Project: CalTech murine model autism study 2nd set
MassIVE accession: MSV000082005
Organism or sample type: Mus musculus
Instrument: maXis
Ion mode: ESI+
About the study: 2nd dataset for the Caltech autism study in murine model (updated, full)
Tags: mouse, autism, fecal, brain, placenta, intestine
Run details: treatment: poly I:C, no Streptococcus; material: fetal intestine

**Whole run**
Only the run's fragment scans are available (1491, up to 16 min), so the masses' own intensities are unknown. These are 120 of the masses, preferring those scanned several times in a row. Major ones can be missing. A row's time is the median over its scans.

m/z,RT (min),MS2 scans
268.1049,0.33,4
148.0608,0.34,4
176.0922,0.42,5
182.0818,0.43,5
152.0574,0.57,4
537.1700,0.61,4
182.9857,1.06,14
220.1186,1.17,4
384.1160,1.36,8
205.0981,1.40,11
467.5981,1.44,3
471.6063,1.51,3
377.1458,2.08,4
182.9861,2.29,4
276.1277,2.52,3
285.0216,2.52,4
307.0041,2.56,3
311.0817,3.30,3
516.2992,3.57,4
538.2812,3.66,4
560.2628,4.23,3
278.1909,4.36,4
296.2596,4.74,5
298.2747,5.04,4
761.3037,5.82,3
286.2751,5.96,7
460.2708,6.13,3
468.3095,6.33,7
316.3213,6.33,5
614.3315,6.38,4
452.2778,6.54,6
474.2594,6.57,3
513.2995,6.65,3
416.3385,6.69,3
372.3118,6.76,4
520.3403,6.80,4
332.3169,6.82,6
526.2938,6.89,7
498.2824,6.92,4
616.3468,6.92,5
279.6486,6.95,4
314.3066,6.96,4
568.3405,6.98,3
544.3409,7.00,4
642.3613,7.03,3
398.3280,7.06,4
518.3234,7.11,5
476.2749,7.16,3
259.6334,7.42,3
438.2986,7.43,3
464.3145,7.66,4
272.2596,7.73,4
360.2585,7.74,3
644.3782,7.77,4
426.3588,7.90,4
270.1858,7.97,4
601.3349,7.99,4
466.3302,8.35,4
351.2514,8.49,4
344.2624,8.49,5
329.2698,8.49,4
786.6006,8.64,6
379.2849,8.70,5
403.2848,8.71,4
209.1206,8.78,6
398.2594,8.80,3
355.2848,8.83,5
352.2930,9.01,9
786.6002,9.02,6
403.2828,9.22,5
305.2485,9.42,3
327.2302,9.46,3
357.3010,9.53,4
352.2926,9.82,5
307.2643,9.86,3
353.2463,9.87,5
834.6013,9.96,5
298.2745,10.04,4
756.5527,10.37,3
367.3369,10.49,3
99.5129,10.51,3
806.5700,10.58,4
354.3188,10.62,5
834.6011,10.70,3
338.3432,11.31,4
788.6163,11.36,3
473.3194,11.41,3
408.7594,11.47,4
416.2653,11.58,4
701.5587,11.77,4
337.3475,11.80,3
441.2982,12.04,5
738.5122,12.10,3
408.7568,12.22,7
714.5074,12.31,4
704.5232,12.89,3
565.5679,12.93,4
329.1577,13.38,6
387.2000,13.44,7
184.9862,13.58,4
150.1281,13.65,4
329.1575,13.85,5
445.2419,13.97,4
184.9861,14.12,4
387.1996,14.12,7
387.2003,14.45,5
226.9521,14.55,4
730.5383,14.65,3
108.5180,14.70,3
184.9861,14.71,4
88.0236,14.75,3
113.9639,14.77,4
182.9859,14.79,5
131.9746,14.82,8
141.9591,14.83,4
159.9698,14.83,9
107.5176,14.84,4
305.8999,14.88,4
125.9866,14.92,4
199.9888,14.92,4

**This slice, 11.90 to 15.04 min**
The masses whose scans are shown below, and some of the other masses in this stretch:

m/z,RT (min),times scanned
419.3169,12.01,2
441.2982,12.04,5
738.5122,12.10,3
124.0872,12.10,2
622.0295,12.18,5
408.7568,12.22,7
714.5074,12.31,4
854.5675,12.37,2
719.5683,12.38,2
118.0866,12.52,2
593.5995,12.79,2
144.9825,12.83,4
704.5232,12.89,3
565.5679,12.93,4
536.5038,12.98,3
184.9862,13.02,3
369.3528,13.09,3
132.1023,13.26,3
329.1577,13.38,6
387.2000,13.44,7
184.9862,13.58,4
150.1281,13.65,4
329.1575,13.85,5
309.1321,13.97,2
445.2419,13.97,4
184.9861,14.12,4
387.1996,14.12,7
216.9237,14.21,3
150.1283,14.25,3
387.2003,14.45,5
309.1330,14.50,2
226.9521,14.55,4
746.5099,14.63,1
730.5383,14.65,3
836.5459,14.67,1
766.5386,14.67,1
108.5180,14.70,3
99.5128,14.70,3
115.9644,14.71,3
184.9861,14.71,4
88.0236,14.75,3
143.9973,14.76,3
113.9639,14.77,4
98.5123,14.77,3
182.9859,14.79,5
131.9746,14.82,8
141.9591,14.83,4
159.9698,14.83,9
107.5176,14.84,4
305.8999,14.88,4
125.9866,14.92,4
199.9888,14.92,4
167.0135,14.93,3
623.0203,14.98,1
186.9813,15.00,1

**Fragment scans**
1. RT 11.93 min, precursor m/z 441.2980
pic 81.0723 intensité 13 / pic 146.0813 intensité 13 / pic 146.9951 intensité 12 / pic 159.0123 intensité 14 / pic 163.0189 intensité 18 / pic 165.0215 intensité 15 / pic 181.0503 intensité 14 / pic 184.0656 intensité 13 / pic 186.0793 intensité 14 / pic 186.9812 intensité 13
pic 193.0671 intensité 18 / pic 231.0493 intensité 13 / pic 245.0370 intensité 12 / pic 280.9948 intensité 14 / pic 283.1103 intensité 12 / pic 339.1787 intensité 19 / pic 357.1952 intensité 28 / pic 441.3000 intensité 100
Best ion formula, uncertain: C26H42NaO4+. A better scan would help confirm this. Much of the strong signal is not assigned to this ion.

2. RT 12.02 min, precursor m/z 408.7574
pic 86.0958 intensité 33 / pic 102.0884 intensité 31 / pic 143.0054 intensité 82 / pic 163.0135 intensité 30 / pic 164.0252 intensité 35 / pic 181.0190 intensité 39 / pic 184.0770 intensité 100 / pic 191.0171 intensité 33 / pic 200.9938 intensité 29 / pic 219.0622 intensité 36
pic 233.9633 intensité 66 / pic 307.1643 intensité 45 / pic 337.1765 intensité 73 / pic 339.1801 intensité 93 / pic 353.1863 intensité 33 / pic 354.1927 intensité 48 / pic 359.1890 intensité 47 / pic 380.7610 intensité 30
Mass differences fit CO to 380.7610. Small ions: 86.0958 C5H12N+. Commonly read as 86.0958 (leucine or isoleucine immonium), though other structures fit. No confident formula. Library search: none.

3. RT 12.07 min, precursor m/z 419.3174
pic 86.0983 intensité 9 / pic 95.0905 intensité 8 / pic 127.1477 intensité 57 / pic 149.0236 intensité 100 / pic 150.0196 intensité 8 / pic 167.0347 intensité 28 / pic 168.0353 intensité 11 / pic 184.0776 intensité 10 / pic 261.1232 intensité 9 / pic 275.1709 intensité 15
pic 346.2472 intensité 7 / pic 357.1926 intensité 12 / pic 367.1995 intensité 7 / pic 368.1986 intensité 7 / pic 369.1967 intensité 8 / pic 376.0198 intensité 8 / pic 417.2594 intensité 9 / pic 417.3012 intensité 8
Best ion formula, uncertain: C26H43O4+. Likely class: Benzene and substituted derivatives.
Candidates for C26H42O4 [M+H]+, with the chance of each: Diisononyl phthalate, CC(C)CCCCCCOC(=O)c1ccccc1C(=O)OCCCCCCC(C)C, p=7%; bis(4,5,5-trimethylhexyl) benzene-1,2-dicarboxylate, CC(CCCOC(=O)c1ccccc1C(=O)OCCCC(C)C(C)(C)C)C(C)(C)C, p=6%; bis(3,4,4-trimethylhexyl) benzene-1,2-dicarboxylate, CCC(C)(C)C(C)CCOC(=O)c1ccccc1C(=O)OCCC(C)C(C)(C)CC, p=5%; Octyl decyl phthalate, CCCCCCCCCCOC(=O)c1ccccc1C(=O)OCCCCCCCC, p=5%; bis(4,5-dimethylheptyl) benzene-1,2-dicarboxylate, CCC(C)C(C)CCCOC(=O)c1ccccc1C(=O)OCCCC(C)C(C)CC, p=4%; not listed, p=73%
Fragment ions: 167.0347: C8H7O4+; 149.0236: C8H5O3+; 127.1477: C9H19+

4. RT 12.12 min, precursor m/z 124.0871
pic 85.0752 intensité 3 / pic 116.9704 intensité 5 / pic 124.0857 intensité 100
Composition C6H10N3+; not identified further. A better scan would help confirm this.

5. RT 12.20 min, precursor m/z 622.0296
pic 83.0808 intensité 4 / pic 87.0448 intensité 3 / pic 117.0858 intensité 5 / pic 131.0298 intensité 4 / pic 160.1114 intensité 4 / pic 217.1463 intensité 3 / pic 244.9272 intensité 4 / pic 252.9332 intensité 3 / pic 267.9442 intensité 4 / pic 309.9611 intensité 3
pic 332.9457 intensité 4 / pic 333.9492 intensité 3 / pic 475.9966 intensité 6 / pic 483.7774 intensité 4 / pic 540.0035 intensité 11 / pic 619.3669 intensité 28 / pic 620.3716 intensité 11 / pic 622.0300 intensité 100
Small ions: 160.1114 C11H14N+, 87.0448 C4H7O2+. No confident formula. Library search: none.

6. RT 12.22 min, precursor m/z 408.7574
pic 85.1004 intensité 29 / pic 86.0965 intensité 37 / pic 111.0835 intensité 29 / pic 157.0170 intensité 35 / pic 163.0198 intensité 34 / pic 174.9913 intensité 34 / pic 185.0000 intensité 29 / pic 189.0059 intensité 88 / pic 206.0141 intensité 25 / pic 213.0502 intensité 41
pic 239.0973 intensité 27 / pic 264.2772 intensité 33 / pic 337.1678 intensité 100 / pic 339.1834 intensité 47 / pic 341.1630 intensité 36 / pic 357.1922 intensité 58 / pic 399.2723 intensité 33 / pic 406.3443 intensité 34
Small ions: 86.0965 C5H12N+, 85.1004 C6H13+. No confident formula. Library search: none.

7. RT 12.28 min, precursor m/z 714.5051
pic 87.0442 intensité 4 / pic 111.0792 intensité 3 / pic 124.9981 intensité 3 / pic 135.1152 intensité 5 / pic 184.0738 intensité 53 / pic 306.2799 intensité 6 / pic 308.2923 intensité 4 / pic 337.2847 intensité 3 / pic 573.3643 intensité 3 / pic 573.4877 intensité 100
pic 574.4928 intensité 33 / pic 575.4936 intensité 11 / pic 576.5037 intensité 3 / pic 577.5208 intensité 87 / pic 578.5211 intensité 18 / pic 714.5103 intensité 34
Composition C39H73NO8P+; not identified further. Likely class: Glycerophospholipids.
Fragment ions: 714.5103: C39H73NO8P+ (precursor); 577.5208: C37H69O4+; 573.4877: C37H65O4+; 306.2799: C20H36NO+; 184.0738: C5H15NO4P+

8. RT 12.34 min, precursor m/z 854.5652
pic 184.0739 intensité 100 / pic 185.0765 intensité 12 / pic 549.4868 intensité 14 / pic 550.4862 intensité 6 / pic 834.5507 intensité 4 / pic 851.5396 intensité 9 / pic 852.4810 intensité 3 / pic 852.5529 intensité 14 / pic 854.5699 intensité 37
Ion C50H81NO8P+, likely [M+H]+ of C50H80NO8P; structure open.
Fragment ions: 854.5699: C50H81NO8P+ (precursor); 550.4862: C34H64NO4+; 549.4868: C35H65O4+; 184.0739: C5H15NO4P+

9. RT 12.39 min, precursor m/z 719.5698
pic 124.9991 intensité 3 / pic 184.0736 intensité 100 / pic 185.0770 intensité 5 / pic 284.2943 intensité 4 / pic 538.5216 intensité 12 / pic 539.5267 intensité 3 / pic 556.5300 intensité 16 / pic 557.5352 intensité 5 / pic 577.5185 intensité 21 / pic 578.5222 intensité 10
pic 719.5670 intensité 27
Ion C39H80N2O7P+, likely [M+H]+ of C39H79N2O7P; structure open. A better scan would help confirm this.
Fragment ions: 719.5670: C39H80N2O7P+ (precursor); 556.5300: C34H70NO4+; 538.5216: C34H68NO3+; 284.2943: C18H38NO+; 184.0736: C5H15NO4P+

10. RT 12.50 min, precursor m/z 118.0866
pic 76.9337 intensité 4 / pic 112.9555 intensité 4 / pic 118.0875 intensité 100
Best ion formula, uncertain: C5H12NO2+.

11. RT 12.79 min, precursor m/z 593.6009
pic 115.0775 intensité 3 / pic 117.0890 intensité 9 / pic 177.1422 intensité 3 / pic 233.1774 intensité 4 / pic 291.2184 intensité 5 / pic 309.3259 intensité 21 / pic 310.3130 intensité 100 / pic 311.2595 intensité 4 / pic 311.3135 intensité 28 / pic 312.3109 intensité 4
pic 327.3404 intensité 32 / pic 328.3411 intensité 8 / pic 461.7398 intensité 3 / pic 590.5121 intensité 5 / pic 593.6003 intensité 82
Best ion formula, uncertain: C38H77N2O2+. A better scan would help confirm this.

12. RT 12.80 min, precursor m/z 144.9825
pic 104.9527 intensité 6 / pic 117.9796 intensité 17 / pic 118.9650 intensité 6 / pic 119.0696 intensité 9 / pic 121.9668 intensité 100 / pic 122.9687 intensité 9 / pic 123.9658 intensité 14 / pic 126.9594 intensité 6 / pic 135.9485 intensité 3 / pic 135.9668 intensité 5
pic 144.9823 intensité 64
Likely inorganic or metal-containing ion.

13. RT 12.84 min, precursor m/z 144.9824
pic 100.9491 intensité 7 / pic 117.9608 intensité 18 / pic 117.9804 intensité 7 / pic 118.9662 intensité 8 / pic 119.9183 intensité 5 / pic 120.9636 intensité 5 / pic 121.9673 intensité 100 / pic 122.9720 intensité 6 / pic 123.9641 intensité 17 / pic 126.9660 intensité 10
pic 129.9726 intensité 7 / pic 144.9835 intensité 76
Likely inorganic or metal-containing ion.

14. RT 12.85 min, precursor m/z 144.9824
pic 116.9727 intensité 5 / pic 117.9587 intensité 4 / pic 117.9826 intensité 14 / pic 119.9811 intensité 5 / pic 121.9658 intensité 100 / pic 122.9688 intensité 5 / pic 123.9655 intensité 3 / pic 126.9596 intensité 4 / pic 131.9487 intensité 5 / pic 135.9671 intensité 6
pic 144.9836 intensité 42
Best ion formula, uncertain: C2H7ClO3P+. A better scan would help confirm this. Much of the strong signal is not assigned to this ion.

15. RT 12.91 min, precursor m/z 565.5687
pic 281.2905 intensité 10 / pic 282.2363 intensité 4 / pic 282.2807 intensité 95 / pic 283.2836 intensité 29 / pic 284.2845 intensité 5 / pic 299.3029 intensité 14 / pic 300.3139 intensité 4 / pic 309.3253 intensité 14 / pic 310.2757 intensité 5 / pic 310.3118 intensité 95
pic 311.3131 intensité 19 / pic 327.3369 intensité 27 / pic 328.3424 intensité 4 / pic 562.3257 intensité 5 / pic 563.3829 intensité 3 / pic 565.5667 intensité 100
Likely N-[2-(hexadecanoylamino)ethyl]octadecanamide, CCCCCCCCCCCCCCCCCC(=O)NCCNC(=O)CCCCCCCCCCCCCCC or a close isomer (C36H72N2O2, [M+H]+). A better scan would help confirm this.
Fragment ions: 565.5667: C36H73N2O2+ (precursor); 327.3369: C20H43N2O+; 310.3118: C20H40NO+; 310.2757: C19H36NO2+; 309.3253: C20H41N2+; 282.2807: C18H36NO+

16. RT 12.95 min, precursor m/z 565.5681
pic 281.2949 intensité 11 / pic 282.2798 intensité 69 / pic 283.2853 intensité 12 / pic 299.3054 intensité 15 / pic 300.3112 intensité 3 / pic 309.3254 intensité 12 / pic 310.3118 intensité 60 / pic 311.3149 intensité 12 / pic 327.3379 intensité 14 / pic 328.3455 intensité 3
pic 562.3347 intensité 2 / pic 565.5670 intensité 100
[M+H]+ of C36H72N2O2; a weak lead is N-[2-(hexadecanoylamino)ethyl]octadecanamide, CCCCCCCCCCCCCCCCCC(=O)NCCNC(=O)CCCCCCCCCCCCCCC or something close to it. Likely class: Fatty Acyls.
Candidates for C36H72N2O2 [M+H]+, with the chance of each: N-[2-(hexadecanoylamino)ethyl]octadecanamide, CCCCCCCCCCCCCCCCCC(=O)NCCNC(=O)CCCCCCCCCCCCCCC, p=47%; not listed, p=53%
Fragment ions: 565.5670: C36H73N2O2+ (precursor); 327.3379: C20H43N2O+; 310.3118: C20H40NO+; 309.3254: C20H41N2+; 299.3054: C18H39N2O+; 282.2798: C18H36NO+; 281.2949: C18H37N2+

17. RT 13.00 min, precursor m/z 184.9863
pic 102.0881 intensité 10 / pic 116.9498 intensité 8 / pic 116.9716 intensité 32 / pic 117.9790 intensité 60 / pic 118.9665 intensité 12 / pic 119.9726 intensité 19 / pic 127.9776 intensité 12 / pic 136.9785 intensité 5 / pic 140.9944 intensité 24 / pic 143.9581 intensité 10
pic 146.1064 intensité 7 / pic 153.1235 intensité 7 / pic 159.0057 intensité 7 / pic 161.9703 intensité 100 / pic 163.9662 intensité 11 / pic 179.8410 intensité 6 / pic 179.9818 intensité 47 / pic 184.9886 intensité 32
Likely inorganic or metal-containing ion.

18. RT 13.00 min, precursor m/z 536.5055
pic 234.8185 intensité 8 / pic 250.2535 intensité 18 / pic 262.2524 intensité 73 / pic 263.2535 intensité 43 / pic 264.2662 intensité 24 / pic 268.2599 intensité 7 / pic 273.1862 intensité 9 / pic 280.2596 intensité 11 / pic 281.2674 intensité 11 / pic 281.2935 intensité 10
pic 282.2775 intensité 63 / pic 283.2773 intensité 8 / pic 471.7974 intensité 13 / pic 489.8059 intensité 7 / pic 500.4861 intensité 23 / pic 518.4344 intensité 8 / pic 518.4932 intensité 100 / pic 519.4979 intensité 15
Ion C34H66NO3+, likely [M+H]+ of C34H65NO3; structure open. A better scan would help confirm this.
Fragment ions: 518.4932: C34H64NO2+; 500.4861: C34H62NO+; 262.2524: C18H32N+; 250.2535: C17H32N+

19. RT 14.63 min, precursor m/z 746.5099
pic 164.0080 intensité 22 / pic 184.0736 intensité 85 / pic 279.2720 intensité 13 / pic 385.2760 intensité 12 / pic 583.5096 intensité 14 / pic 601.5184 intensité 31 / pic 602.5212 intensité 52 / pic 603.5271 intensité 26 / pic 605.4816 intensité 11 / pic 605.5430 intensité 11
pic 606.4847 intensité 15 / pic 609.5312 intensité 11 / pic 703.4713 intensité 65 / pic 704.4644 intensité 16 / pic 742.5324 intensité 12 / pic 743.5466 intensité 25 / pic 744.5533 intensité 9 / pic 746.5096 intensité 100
Composition C41H74NNaO7P+; not identified further. Likely class: Glycerophospholipids. Another ion of the same compound would help confirm this.
Fragment ions: 704.4644: C38H68NNaO7P+; 703.4713: C39H69NaO7P+; 385.2760: C25H37O3+; 164.0080: C2H8NNaO4P+

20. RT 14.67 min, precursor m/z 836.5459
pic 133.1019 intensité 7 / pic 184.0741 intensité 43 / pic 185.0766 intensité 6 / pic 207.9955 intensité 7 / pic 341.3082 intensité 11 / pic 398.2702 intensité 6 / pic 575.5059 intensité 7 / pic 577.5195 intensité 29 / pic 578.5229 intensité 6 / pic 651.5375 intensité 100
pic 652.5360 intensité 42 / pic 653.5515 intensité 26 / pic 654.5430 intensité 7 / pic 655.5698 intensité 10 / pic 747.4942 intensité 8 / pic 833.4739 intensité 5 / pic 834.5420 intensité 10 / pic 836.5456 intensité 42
Ion C46H79NO10P+, likely [M+H]+ of C46H78NO10P; structure open. Likely class: Glycerophospholipids.
Fragment ions: 836.5456: C46H79NO10P+ (precursor); 747.4942: C43H72O8P+; 655.5698: C43H75O4+; 653.5515: C43H73O4+; 577.5195: C37H69O4+; 575.5059: C37H67O4+; 398.2702: C25H36NO3+; 341.3082: C24H39N+•; 184.0741: C5H15NO4P+; 133.1019: C10H13+

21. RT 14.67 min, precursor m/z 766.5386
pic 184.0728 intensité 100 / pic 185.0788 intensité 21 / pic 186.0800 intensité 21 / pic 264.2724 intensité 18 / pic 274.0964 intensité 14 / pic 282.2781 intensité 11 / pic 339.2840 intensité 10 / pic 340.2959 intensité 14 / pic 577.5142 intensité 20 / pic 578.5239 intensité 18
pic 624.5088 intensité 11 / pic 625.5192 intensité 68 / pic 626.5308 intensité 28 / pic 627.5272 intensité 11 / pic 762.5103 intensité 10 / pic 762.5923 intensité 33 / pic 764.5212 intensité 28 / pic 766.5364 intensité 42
Composition C43H77NO8P+; not identified further. Likely class: Glycerophospholipids.
Fragment ions: 766.5364: C43H77NO8P+ (precursor); 626.5308: C37H73NO4P+; 625.5192: C41H69O4+; 282.2781: C18H36NO+; 274.0964: C12H19O5P+•; 184.0728: C5H15NO4P+

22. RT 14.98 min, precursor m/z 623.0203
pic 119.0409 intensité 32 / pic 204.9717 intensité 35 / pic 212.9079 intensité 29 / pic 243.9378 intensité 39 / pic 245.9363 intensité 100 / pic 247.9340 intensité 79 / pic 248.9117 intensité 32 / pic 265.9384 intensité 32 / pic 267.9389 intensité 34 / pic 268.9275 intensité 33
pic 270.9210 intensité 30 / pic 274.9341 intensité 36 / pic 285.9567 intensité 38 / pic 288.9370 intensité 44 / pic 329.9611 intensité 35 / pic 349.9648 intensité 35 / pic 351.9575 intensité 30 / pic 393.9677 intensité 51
Likely inorganic or metal-containing ion.

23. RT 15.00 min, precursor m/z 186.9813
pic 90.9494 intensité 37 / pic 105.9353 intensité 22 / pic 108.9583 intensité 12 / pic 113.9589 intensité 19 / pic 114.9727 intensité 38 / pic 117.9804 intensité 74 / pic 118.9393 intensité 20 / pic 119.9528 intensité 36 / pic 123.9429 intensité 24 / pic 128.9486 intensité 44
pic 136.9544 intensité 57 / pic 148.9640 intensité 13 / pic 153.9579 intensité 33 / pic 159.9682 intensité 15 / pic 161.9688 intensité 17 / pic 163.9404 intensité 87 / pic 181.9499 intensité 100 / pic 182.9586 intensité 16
Likely inorganic or metal-containing ion.

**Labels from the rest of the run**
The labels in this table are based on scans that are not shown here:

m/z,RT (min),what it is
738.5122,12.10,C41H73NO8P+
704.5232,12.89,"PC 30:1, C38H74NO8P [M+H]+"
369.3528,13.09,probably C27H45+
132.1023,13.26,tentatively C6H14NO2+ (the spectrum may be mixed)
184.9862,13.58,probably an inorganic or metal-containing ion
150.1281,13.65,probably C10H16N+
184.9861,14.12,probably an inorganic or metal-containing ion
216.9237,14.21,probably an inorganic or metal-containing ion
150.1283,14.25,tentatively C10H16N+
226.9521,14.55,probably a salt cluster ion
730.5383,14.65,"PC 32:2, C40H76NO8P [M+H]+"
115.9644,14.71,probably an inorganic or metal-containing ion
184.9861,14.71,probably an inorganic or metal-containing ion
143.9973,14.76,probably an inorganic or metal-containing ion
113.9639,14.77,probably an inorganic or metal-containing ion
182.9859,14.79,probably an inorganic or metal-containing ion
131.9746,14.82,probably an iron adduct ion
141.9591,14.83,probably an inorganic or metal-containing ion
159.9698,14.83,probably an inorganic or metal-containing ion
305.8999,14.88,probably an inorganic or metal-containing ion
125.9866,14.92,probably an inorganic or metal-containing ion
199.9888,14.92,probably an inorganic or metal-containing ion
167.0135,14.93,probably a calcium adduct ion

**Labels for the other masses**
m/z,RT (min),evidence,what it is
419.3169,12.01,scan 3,tentatively C26H43O4+
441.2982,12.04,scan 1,tentatively C26H42NaO4+ (the spectrum may be mixed)
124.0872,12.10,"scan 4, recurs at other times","probably C6H10N3+ (perhaps background, or a peak's tail)"
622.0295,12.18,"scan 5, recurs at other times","no label (perhaps background, or a peak's tail)"
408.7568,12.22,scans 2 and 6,no label
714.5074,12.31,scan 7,C39H73NO8P+
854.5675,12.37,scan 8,probably C50H80NO8P [M+H]+
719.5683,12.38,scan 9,probably C39H79N2O7P [M+H]+
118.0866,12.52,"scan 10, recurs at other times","tentatively C5H12NO2+ (perhaps background, or a peak's tail)"
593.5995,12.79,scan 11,tentatively C38H77N2O2+
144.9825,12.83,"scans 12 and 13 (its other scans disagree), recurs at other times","probably an inorganic or metal-containing ion (perhaps background, or a peak's tail)"
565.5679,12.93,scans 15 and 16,"likely N-[2-(hexadecanoylamino)ethyl]octadecanamide or an isomer, C36H72N2O2 [M+H]+, usually a lab contaminant"
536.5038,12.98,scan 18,probably C34H65NO3 [M+H]+
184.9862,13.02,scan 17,probably an inorganic or metal-containing ion
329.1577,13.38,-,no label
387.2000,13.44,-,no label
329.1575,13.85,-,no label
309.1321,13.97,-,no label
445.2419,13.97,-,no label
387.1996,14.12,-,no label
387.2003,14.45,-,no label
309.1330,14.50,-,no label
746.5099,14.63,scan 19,probably C41H74NNaO7P+
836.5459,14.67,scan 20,probably C46H78NO10P [M+H]+
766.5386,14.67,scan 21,C43H77NO8P+
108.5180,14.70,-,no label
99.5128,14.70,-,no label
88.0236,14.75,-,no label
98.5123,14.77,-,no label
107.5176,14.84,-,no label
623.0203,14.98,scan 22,probably an inorganic or metal-containing ion
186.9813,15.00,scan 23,probably an inorganic or metal-containing ion